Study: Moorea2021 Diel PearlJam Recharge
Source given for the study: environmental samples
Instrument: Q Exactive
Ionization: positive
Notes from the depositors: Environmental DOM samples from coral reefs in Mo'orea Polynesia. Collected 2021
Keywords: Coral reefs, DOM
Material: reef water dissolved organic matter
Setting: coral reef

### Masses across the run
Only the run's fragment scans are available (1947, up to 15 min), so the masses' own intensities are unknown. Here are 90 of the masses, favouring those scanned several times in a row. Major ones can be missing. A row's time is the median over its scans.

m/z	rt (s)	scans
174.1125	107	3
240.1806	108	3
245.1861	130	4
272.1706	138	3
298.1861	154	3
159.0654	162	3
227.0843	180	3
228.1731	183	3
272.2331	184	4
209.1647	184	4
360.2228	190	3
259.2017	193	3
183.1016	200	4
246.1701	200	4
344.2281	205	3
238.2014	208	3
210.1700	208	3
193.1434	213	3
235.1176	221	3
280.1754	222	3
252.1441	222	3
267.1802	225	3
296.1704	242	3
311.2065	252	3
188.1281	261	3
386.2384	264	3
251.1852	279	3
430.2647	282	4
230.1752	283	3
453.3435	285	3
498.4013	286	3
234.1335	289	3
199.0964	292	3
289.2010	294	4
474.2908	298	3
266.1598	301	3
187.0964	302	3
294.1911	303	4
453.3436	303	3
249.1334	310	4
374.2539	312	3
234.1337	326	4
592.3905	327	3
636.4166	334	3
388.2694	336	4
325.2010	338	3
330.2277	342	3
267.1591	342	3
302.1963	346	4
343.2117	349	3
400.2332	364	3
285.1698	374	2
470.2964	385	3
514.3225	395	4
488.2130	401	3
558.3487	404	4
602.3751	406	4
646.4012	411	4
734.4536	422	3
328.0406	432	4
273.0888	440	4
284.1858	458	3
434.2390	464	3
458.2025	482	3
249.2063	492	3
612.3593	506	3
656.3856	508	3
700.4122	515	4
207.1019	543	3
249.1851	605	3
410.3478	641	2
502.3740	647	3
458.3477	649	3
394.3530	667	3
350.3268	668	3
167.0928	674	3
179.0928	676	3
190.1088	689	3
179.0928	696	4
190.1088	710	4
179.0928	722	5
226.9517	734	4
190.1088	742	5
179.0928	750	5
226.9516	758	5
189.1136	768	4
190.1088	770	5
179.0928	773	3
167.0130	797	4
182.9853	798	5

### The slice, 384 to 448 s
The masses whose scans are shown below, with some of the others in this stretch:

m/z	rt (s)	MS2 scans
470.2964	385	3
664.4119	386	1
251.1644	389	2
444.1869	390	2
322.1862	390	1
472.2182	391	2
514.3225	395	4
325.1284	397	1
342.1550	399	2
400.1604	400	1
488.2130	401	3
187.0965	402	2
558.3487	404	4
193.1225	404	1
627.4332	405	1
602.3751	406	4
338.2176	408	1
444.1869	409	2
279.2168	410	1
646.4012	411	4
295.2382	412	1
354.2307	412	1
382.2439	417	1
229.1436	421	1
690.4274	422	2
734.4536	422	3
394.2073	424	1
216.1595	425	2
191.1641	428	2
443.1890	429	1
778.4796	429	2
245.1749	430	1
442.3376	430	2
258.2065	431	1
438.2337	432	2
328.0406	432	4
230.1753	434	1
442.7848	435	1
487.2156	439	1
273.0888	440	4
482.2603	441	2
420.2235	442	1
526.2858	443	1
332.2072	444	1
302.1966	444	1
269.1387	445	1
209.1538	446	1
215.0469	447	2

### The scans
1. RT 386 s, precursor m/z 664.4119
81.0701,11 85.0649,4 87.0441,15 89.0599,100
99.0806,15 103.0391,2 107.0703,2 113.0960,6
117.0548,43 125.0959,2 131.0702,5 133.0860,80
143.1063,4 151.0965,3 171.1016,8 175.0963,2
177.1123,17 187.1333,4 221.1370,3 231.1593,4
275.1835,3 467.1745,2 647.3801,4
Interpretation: C29H62NO15+; most likely C29H58O15 as [M+NH4]+. No structure assigned. Confidence 0.91.
Peak assignments: m/z 177.1123 C8H17O4+; m/z 171.1016 C9H15O3+; m/z 133.0860 C6H13O3+; m/z 131.0702 C6H11O3+; m/z 117.0548 C5H9O3+; m/z 113.0960 C7H13O+; m/z 99.0806 C6H11O+; m/z 89.0599 C4H9O2+; m/z 87.0441 C4H7O2+; m/z 81.0701 C6H9+

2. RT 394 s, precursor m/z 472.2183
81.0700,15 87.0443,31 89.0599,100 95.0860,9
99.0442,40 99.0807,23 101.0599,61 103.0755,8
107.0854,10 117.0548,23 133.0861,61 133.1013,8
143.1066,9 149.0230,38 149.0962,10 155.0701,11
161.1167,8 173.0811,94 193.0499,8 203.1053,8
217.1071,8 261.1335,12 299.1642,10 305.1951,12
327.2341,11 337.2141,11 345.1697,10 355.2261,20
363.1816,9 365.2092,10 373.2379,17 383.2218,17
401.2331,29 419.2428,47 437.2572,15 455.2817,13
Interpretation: C22H34NO10+; most likely C22H30O10 as [M+NH4]+. No structure assigned. Confidence 0.91.
Peak assignments: m/z 363.1816 C20H27O6+ (loss of C2H7NO4); m/z 345.1697 C20H25O5+; m/z 305.1951 C15H29O6+ (loss of C7H5NO4); m/z 299.1642 C19H23O3+; m/z 261.1335 C12H21O6+; m/z 217.1071 C10H17O5+; m/z 193.0499 C10H9O4+; m/z 173.0811 C8H13O4+; m/z 161.1167 C8H17O3+; m/z 155.0701 C8H11O3+; m/z 149.0962 C10H13O+; m/z 149.0230 C8H5O3+; m/z 143.1066 C8H15O2+; m/z 133.1013 C10H13+; m/z 133.0861 C6H13O3+; m/z 117.0548 C5H9O3+; m/z 107.0854 C8H11+; m/z 103.0755 C5H11O2+; m/z 101.0599 C5H9O2+; m/z 99.0807 C6H11O+; m/z 99.0442 C5H7O2+; m/z 95.0860 C7H11+; m/z 89.0599 C4H9O2+; m/z 87.0443 C4H7O2+; m/z 81.0700 C6H9+

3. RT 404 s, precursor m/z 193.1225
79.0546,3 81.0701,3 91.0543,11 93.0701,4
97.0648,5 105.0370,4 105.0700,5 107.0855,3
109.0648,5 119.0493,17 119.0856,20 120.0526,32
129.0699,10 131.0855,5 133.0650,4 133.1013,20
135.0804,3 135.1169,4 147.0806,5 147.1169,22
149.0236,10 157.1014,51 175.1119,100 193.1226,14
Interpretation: Ion formula C12H17O2+; adduct and structure open. Possibly formed in the source. Confidence 1.00.
Peak assignments: m/z 193.1226 C12H17O2+ (precursor); m/z 175.1119 C12H15O+ (loss of H2O); m/z 157.1014 C12H13+ (loss of 2 H2O); m/z 147.1169 C11H15+ (loss of CH2O2); m/z 147.0806 C10H11O+ (loss of C2H6O); m/z 133.1013 C10H13+ (loss of C2H4O2); m/z 133.0650 C9H9O+ (loss of C3H8O); m/z 131.0855 C10H11+ (loss of C2H6O2); m/z 129.0699 C10H9+; m/z 119.0856 C9H11+ (loss of C3H6O2); m/z 119.0493 C8H7O+ (loss of C4H10O); m/z 109.0648 C7H9O+ (loss of C5H8O); m/z 105.0700 C8H9+ (loss of C4H8O2); m/z 97.0648 C6H9O+ (loss of C6H8O); m/z 93.0701 C7H9+ (loss of C5H8O2); m/z 91.0543 C7H7+ (loss of C5H10O2)

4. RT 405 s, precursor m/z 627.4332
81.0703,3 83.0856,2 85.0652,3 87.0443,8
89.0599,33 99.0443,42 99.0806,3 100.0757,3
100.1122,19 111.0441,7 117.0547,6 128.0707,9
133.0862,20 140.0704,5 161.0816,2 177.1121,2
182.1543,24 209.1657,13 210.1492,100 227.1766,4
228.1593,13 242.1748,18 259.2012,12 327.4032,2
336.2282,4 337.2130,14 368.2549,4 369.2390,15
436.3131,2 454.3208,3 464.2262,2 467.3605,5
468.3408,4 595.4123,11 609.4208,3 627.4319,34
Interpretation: C32H59N4O8+; most likely C32H58N4O8 as [M+H]+. No structure assigned. Confidence 0.96. Likely class: Fatty Acyls.
Peak assignments: m/z 627.4319 C32H59N4O8+ (precursor); m/z 467.3605 C25H47N4O4+ (loss of C7H12O4); m/z 369.2390 C19H33N2O5+; m/z 337.2130 C18H29N2O4+; m/z 259.2012 C13H27N2O3+; m/z 242.1748 C13H24NO3+; m/z 228.1593 C12H22NO3+; m/z 210.1492 C12H20NO2+; m/z 209.1657 C12H21N2O+; m/z 182.1543 C11H20NO+; m/z 140.0704 C7H10NO2+; m/z 128.0707 C6H10NO2+; m/z 117.0547 C5H9O3+; m/z 111.0441 C6H7O2+; m/z 100.1122 C6H14N+; m/z 99.0443 C5H7O2+; m/z 87.0443 C4H7O2+

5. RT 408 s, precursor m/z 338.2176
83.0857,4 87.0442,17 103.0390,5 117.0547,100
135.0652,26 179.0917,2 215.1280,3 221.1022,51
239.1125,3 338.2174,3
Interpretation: C15H32NO7+; most likely C15H28O7 as [M+NH4]+. No structure assigned. Confidence 0.99. Likely class: Carboxylic acids and derivatives.
Peak assignments: m/z 338.2174 C15H32NO7+ (precursor); m/z 221.1022 C9H17O6+ (loss of C6H15NO); m/z 135.0652 C5H11O4+; m/z 117.0547 C5H9O3+; m/z 103.0390 C4H7O3+; m/z 87.0442 C4H7O2+

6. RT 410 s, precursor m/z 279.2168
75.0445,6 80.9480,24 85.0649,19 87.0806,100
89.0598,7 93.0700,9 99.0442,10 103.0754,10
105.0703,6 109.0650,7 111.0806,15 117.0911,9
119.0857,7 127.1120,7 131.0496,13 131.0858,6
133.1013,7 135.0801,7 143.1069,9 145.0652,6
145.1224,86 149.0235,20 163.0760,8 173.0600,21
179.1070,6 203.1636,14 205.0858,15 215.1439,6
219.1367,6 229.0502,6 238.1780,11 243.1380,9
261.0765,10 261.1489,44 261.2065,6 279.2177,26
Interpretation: C14H31O5+; most likely C14H30O5 as [M+H]+. No structure assigned. Confidence 0.92. Likely class: Organooxygen compounds.
Candidates for C14H30O5 [M+H]+, with the chance of each: CCOCC(C)OCC(C)OCC(C)OCC(C)O 22%; 2-[2-[2-(2-ethoxypropoxy)propoxy]propoxy]propan-1-ol, CCOC(C)COC(C)COC(C)COC(C)CO 10%; something else 68%
Peak assignments: m/z 279.2177 C14H31O5+ (precursor); m/z 261.2065 C14H29O4+ (loss of H2O); m/z 203.1636 C11H23O3+ (loss of C3H8O2); m/z 145.1224 C8H17O2+ (loss of C6H14O3); m/z 143.1069 C8H15O2+; m/z 135.0801 C9H11O+; m/z 133.1013 C10H13+; m/z 131.0858 C10H11+; m/z 127.1120 C8H15O+; m/z 119.0857 C9H11+; m/z 117.0911 C6H13O2+ (loss of C8H18O3); m/z 111.0806 C7H11O+; m/z 109.0650 C7H9O+; m/z 105.0703 C8H9+; m/z 103.0754 C5H11O2+ (loss of C9H20O3); m/z 99.0442 C5H7O2+; m/z 93.0700 C7H9+; m/z 89.0598 C4H9O2+ (loss of C10H22O3); m/z 87.0806 C5H11O+ (loss of C9H20O4); m/z 85.0649 C5H9O+; m/z 75.0445 C3H7O2+

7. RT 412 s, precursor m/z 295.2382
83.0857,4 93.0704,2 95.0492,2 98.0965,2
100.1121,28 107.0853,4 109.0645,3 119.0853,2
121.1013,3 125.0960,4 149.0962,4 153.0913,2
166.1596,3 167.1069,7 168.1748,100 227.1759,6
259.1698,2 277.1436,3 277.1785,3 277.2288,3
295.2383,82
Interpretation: Ion formula C17H31N2O2+; adduct and structure open. Confidence 0.97.
Peak assignments: m/z 295.2383 C17H31N2O2+ (precursor); m/z 227.1759 C12H23N2O2+ (loss of C5H8); m/z 168.1748 C11H22N+ (loss of C6H9NO2); m/z 167.1069 C10H15O2+ (loss of C7H16N2); m/z 149.0962 C10H13O+ (loss of C7H18N2O); m/z 107.0853 C8H11+ (loss of C9H20N2O2); m/z 100.1121 C6H14N+ (loss of C11H17NO2)

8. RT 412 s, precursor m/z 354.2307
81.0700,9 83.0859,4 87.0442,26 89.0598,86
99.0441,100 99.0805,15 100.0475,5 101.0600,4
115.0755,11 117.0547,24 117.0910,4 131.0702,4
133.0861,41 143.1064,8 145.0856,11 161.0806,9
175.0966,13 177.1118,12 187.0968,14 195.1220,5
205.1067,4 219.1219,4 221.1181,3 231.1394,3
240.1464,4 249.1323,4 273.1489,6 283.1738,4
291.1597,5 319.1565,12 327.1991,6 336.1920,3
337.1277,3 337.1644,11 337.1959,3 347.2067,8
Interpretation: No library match. Candidate ion formulas, none certain: C16H36NO5S+ 0.18. Small ions: 133.0861 C6H13O3+, 117.0547 C5H9O3+, 115.0755 C6H11O2+, 99.0805 C6H11O+, 99.0441 C5H7O2+, 89.0598 C4H9O2+, 87.0442 C4H7O2+, 81.0700 C6H9+. Possible markers: 133.0861 (polyethylene glycol unit), 89.0598 (polyethylene glycol unit).

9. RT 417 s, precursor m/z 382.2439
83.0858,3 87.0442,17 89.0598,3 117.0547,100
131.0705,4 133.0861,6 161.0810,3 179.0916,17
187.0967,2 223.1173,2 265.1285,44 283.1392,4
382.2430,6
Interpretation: C17H36NO8+; most likely C17H32O8 as [M+NH4]+. No structure assigned. Confidence 0.98. Likely class: Carboxylic acids and derivatives.
Peak assignments: m/z 382.2430 C17H36NO8+ (precursor); m/z 283.1392 C11H23O8+ (loss of C6H13N); m/z 265.1285 C11H21O7+ (loss of C6H15NO); m/z 179.0916 C7H15O5+; m/z 133.0861 C6H13O3+; m/z 131.0705 C6H11O3+; m/z 117.0547 C5H9O3+; m/z 87.0442 C4H7O2+

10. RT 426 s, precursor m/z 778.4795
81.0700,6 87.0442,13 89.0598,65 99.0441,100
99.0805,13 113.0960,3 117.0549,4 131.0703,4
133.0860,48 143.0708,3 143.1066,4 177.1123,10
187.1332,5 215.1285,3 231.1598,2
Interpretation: C35H72NO17+; most likely C35H68O17 as [M+NH4]+. No structure assigned. Confidence 0.99.
Candidates for C35H68O17 [M+NH4]+, with the chance of each: C#CCOCCOCCOCCOCCOCCOCCOCCOCCOCCOCCOCCOCCOCCOCCOCCOCCO 16%; something else 84%
Peak assignments: m/z 187.1332 C10H19O3+; m/z 177.1123 C8H17O4+; m/z 143.1066 C8H15O2+; m/z 133.0860 C6H13O3+; m/z 117.0549 C5H9O3+; m/z 99.0805 C6H11O+; m/z 99.0441 C5H7O2+; m/z 89.0598 C4H9O2+; m/z 87.0442 C4H7O2+; m/z 81.0700 C6H9+

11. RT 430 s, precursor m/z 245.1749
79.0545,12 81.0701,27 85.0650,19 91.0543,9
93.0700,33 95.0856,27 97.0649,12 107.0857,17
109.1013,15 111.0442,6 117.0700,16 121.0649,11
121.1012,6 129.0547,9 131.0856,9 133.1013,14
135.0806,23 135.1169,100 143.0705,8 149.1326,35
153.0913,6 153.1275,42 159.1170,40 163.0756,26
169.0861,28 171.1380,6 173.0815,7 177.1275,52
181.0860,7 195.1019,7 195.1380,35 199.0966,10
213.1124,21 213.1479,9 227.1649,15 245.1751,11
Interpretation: C13H25O4+; most likely C13H24O4 as [M+H]+. No structure assigned. Confidence 0.83.
Candidates for C13H24O4 [M+H]+, with the chance of each: methyl (3R)-3-hydroxy-11-oxododecanoate, COC(=O)CC(O)CCCCCCCC(C)=O 14%; something else 86%
Peak assignments: m/z 245.1751 C13H25O4+ (precursor); m/z 227.1649 C13H23O3+ (loss of H2O); m/z 213.1479 C12H21O3+ (loss of CH4O); m/z 195.1380 C12H19O2+; m/z 177.1275 C12H17O+; m/z 173.0815 C8H13O4+ (loss of C5H12); m/z 171.1380 C10H19O2+ (loss of C3H6O2); m/z 159.1170 C12H15+; m/z 153.1275 C10H17O+ (loss of C3H8O3); m/z 149.1326 C11H17+; m/z 143.0705 C7H11O3+ (loss of C6H14O); m/z 135.1169 C10H15+; m/z 133.1013 C10H13+; m/z 131.0856 C10H11+; m/z 129.0547 C6H9O3+ (loss of C7H16O); m/z 121.1012 C9H13+; m/z 121.0649 C8H9O+; m/z 117.0700 C9H9+; m/z 111.0442 C6H7O2+; m/z 109.1013 C8H13+ (loss of C5H12O4); m/z 107.0857 C8H11+; m/z 97.0649 C6H9O+ (loss of C7H16O3); m/z 95.0856 C7H11+ (loss of C6H14O4); m/z 93.0700 C7H9+; m/z 91.0543 C7H7+; m/z 85.0650 C5H9O+ (loss of C8H16O3); m/z 81.0701 C6H9+ (loss of C7H16O4); m/z 79.0545 C6H7+

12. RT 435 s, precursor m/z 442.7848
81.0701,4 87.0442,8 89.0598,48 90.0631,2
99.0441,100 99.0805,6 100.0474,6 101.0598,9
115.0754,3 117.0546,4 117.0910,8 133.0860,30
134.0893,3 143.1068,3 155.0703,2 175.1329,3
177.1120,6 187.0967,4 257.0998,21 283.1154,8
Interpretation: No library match. No formula scored well. Small ions: 133.0860 C6H13O3+, 117.0910 C6H13O2+, 101.0598 C5H9O2+, 99.0805 C6H11O+, 99.0441 C5H7O2+, 89.0598 C4H9O2+, 87.0442 C4H7O2+. Possible markers: 133.0860 (polyethylene glycol unit), 89.0598 (polyethylene glycol unit).

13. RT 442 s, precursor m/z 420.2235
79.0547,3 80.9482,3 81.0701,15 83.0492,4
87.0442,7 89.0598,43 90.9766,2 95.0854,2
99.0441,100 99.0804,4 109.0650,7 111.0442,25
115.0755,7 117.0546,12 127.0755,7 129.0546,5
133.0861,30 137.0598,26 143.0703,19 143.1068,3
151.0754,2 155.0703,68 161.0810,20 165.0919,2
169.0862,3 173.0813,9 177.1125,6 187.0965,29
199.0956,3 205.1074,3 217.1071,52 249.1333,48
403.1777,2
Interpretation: Best ion formula, uncertain: C19H34NO9+. Confidence 0.57.
Peak assignments: m/z 249.1333 C11H21O6+ (loss of C8H13NO3); m/z 217.1071 C10H17O5+; m/z 187.0965 C9H15O4+; m/z 177.1125 C8H17O4+; m/z 173.0813 C8H13O4+; m/z 161.0810 C7H13O4+; m/z 155.0703 C8H11O3+; m/z 143.0703 C7H11O3+; m/z 137.0598 C8H9O2+; m/z 133.0861 C6H13O3+; m/z 129.0546 C6H9O3+; m/z 127.0755 C7H11O2+; m/z 117.0546 C5H9O3+; m/z 115.0755 C6H11O2+; m/z 111.0442 C6H7O2+; m/z 109.0650 C7H9O+; m/z 99.0804 C6H11O+; m/z 99.0441 C5H7O2+; m/z 89.0598 C4H9O2+; m/z 87.0442 C4H7O2+; m/z 83.0492 C5H7O+; m/z 81.0701 C6H9+

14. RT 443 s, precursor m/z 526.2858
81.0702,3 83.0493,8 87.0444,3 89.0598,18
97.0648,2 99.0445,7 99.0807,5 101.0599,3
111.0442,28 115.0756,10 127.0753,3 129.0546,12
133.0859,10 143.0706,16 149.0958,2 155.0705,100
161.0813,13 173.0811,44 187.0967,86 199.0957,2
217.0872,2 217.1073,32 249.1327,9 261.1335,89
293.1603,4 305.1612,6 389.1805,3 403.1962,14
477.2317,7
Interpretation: C23H44NO12+; most likely C23H40O12 as [M+NH4]+. No structure assigned. Confidence 0.99. Likely class: Carboxylic acids and derivatives.
Peak assignments: m/z 477.2317 C22H37O11+; m/z 261.1335 C12H21O6+; m/z 249.1327 C11H21O6+; m/z 217.1073 C10H17O5+; m/z 187.0967 C9H15O4+; m/z 173.0811 C8H13O4+; m/z 161.0813 C7H13O4+; m/z 155.0705 C8H11O3+; m/z 143.0706 C7H11O3+; m/z 133.0859 C6H13O3+; m/z 129.0546 C6H9O3+; m/z 115.0756 C6H11O2+; m/z 111.0442 C6H7O2+; m/z 99.0807 C6H11O+; m/z 99.0445 C5H7O2+; m/z 89.0598 C4H9O2+; m/z 83.0493 C5H7O+

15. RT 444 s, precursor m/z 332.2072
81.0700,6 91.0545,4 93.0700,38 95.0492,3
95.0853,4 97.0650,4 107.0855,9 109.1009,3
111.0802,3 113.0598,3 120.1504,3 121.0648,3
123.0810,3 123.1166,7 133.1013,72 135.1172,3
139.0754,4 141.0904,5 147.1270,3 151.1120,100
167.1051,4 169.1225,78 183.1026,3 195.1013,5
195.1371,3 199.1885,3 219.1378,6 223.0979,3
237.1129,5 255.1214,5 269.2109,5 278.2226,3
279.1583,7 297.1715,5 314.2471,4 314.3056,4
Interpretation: C16H30NO6+; most likely C16H26O6 as [M+NH4]+. No structure assigned. Confidence 0.95.
Peak assignments: m/z 279.1583 C16H23O4+ (loss of 2 H2O + NH3); m/z 237.1129 C13H17O4+; m/z 219.1378 C14H19O2+; m/z 169.1225 C10H17O2+ (loss of C6H13NO4); m/z 151.1120 C10H15O+ (loss of C6H15NO5); m/z 141.0904 C8H13O2+ (loss of C8H17NO4); m/z 133.1013 C10H13+; m/z 123.1166 C9H15+; m/z 107.0855 C8H11+; m/z 95.0853 C7H11+; m/z 93.0700 C7H9+; m/z 91.0545 C7H7+; m/z 81.0700 C6H9+

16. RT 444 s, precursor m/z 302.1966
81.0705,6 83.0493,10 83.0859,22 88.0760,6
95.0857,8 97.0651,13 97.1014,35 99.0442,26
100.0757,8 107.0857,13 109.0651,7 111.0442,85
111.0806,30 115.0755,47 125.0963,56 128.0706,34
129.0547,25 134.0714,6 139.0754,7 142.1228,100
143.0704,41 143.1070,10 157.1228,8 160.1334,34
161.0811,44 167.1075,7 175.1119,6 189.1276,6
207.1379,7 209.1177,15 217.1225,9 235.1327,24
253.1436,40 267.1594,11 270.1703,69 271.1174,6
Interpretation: C15H28NO5+; most likely C15H27NO5 as [M+H]+. No structure assigned. Confidence 0.89.
Peak assignments: m/z 270.1703 C14H24NO4+ (loss of CH4O); m/z 267.1594 C15H23O4+ (loss of H2O + NH3); m/z 253.1436 C14H21O4+; m/z 235.1327 C14H19O3+; m/z 217.1225 C14H17O2+; m/z 209.1177 C12H17O3+; m/z 207.1379 C13H19O2+; m/z 189.1276 C13H17O+; m/z 175.1119 C12H15O+; m/z 167.1075 C10H15O2+ (loss of C5H13NO3); m/z 161.0811 C7H13O4+ (loss of C8H15NO); m/z 160.1334 C8H18NO2+ (loss of C7H10O3); m/z 157.1228 C9H17O2+ (loss of C6H11NO3); m/z 143.1070 C8H15O2+ (loss of C7H13NO3); m/z 143.0704 C7H11O3+ (loss of C8H17NO2); m/z 142.1228 C8H16NO+ (loss of C7H12O4); m/z 139.0754 C8H11O2+ (loss of C7H17NO3); m/z 129.0547 C6H9O3+ (loss of C9H19NO2); m/z 128.0706 C6H10NO2+ (loss of C9H18O3); m/z 125.0963 C8H13O+ (loss of C7H15NO4); m/z 115.0755 C6H11O2+ (loss of C9H17NO3); m/z 111.0806 C7H11O+ (loss of C8H17NO4); m/z 111.0442 C6H7O2+ (loss of C9H21NO3); m/z 109.0651 C7H9O+ (loss of C8H19NO4); m/z 107.0857 C8H11+ (loss of C7H17NO5); m/z 100.0757 C5H10NO+; m/z 99.0442 C5H7O2+; m/z 97.1014 C7H13+; m/z 97.0651 C6H9O+; m/z 95.0857 C7H11+; m/z 88.0760 C4H10NO+; m/z 83.0859 C6H11+; m/z 83.0493 C5H7O+; m/z 81.0705 C6H9+

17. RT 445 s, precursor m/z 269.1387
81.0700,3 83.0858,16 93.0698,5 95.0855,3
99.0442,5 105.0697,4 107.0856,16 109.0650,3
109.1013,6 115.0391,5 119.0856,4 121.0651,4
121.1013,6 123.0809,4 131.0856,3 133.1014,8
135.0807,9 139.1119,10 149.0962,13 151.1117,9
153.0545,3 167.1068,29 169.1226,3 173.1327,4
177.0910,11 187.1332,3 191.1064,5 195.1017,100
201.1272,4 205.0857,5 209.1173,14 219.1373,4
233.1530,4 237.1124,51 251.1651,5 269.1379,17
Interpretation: C14H21O5+; most likely C14H20O5 as [M+H]+. No structure assigned. Confidence 0.95.
Peak assignments: m/z 269.1379 C14H21O5+ (precursor); m/z 237.1124 C13H17O4+ (loss of CH4O); m/z 209.1173 C12H17O3+ (loss of C2H4O2); m/z 205.0857 C12H13O3+; m/z 195.1017 C11H15O3+ (loss of C3H6O2); m/z 191.1064 C12H15O2+ (loss of C2H6O3); m/z 177.0910 C11H13O2+ (loss of C3H8O3); m/z 173.1327 C13H17+ (loss of CH4O5); m/z 167.1068 C10H15O2+ (loss of C4H6O3); m/z 151.1117 C10H15O+ (loss of C4H6O4); m/z 149.0962 C10H13O+ (loss of C4H8O4); m/z 139.1119 C9H15O+ (loss of C5H6O4); m/z 135.0807 C9H11O+ (loss of C5H10O4); m/z 133.1014 C10H13+ (loss of C4H8O5); m/z 121.1013 C9H13+ (loss of C5H8O5); m/z 121.0651 C8H9O+ (loss of C6H12O4); m/z 115.0391 C5H7O3+ (loss of C9H14O2); m/z 109.1013 C8H13+ (loss of C6H8O5); m/z 107.0856 C8H11+ (loss of C6H10O5); m/z 99.0442 C5H7O2+ (loss of C9H14O3); m/z 93.0698 C7H9+ (loss of C7H12O5); m/z 83.0858 C6H11+ (loss of C8H10O5)

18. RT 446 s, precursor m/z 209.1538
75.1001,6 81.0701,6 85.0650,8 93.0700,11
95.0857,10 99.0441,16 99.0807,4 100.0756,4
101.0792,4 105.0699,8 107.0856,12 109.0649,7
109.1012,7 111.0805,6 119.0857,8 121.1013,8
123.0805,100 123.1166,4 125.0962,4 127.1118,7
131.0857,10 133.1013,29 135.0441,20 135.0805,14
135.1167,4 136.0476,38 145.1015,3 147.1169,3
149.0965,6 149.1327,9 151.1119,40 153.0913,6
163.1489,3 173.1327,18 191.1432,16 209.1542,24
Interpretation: Ion formula C13H21O2+; adduct and structure open. Confidence 1.00.
Peak assignments: m/z 209.1542 C13H21O2+ (precursor); m/z 191.1432 C13H19O+ (loss of H2O); m/z 173.1327 C13H17+ (loss of 2 H2O); m/z 153.0913 C9H13O2+ (loss of C4H8); m/z 151.1119 C10H15O+ (loss of C3H6O); m/z 149.1327 C11H17+ (loss of C2H4O2); m/z 149.0965 C10H13O+ (loss of C3H8O); m/z 135.0805 C9H11O+ (loss of C4H10O); m/z 133.1013 C10H13+ (loss of C3H8O2); m/z 131.0857 C10H11+; m/z 127.1118 C8H15O+ (loss of C5H6O); m/z 125.0962 C8H13O+ (loss of C5H8O); m/z 123.1166 C9H15+ (loss of C4H6O2); m/z 123.0805 C8H11O+ (loss of C5H10O); m/z 121.1013 C9H13+ (loss of C4H8O2); m/z 119.0857 C9H11+ (loss of C4H10O2); m/z 111.0805 C7H11O+ (loss of C6H10O); m/z 109.1012 C8H13+ (loss of C5H8O2); m/z 109.0649 C7H9O+ (loss of C6H12O); m/z 107.0856 C8H11+ (loss of C5H10O2); m/z 105.0699 C8H9+ (loss of C5H12O2); m/z 99.0441 C5H7O2+ (loss of C8H14); m/z 95.0857 C7H11+ (loss of C6H10O2); m/z 93.0700 C7H9+ (loss of C6H12O2); m/z 85.0650 C5H9O+ (loss of C8H12O); m/z 81.0701 C6H9+ (loss of C7H12O2)

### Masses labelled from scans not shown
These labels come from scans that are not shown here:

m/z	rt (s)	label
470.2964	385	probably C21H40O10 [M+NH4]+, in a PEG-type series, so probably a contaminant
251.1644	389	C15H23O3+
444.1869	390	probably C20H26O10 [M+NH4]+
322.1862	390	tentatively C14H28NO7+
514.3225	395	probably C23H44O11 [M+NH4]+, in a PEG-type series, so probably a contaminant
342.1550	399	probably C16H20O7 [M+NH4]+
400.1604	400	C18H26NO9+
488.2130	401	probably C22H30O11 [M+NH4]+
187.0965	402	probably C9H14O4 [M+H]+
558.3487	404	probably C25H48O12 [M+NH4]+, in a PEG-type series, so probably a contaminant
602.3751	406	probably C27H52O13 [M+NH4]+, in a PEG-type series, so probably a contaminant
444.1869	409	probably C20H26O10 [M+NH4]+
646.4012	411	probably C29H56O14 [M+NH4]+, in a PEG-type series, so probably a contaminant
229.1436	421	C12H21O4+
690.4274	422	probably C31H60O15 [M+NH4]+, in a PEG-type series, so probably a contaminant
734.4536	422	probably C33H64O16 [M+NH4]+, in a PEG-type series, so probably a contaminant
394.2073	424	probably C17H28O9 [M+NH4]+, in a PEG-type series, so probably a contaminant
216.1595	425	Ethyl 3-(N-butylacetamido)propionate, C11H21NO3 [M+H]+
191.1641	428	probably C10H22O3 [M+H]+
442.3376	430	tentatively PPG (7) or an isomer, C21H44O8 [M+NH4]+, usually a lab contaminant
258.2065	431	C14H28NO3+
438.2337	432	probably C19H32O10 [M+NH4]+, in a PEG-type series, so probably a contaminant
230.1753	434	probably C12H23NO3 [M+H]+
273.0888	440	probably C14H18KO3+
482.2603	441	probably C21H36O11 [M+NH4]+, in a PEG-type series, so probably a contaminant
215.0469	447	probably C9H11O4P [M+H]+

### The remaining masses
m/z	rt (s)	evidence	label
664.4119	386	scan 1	probably C29H58O15 [M+NH4]+, in a PEG-type series, so probably a contaminant
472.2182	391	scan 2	probably C22H30O10 [M+NH4]+
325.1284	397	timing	probably [M+H]+ of the molecule that gives 342.1550 (C16H20O7)
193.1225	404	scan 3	C12H17O2+
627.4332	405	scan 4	probably C32H58N4O8 [M+H]+
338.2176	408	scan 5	probably C15H28O7 [M+NH4]+
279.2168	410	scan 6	probably C14H30O5 [M+H]+
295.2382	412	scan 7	C17H31N2O2+
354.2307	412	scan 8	not assigned
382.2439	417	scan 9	probably C17H32O8 [M+NH4]+
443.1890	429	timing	probably [M+Na]+ of the molecule that gives 438.2337 (C19H32O10), in a PEG-type series, so probably a contaminant
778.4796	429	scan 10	probably C35H68O17 [M+NH4]+, in a PEG-type series, so probably a contaminant
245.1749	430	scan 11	probably C13H24O4 [M+H]+
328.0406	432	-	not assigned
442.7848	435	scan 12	not assigned
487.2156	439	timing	probably [M+Na]+ of the molecule that gives 482.2603 (C21H36O11), in a PEG-type series, so probably a contaminant
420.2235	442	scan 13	tentatively C19H34NO9+
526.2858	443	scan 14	probably C23H40O12 [M+NH4]+, in a PEG-type series, so probably a contaminant
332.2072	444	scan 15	probably C16H26O6 [M+NH4]+
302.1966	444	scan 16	probably C15H27NO5 [M+H]+
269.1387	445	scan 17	probably C14H20O5 [M+H]+
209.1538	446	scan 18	C13H21O2+

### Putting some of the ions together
- At 399 s, 2 masses probably come from one molecule, C16H20O7: 342.1550 [M+NH4]+ and 325.1284 [M+H]+.
- At 432 s, 2 masses probably come from one molecule, C19H32O10, in a PEG-type series, so probably a contaminant: 438.2337 [M+NH4]+ and 443.1890 [M+Na]+.
- At 441 s, 2 masses probably come from one molecule, C21H36O11, in a PEG-type series, so probably a contaminant: 482.2603 [M+NH4]+ and 487.2156 [M+Na]+.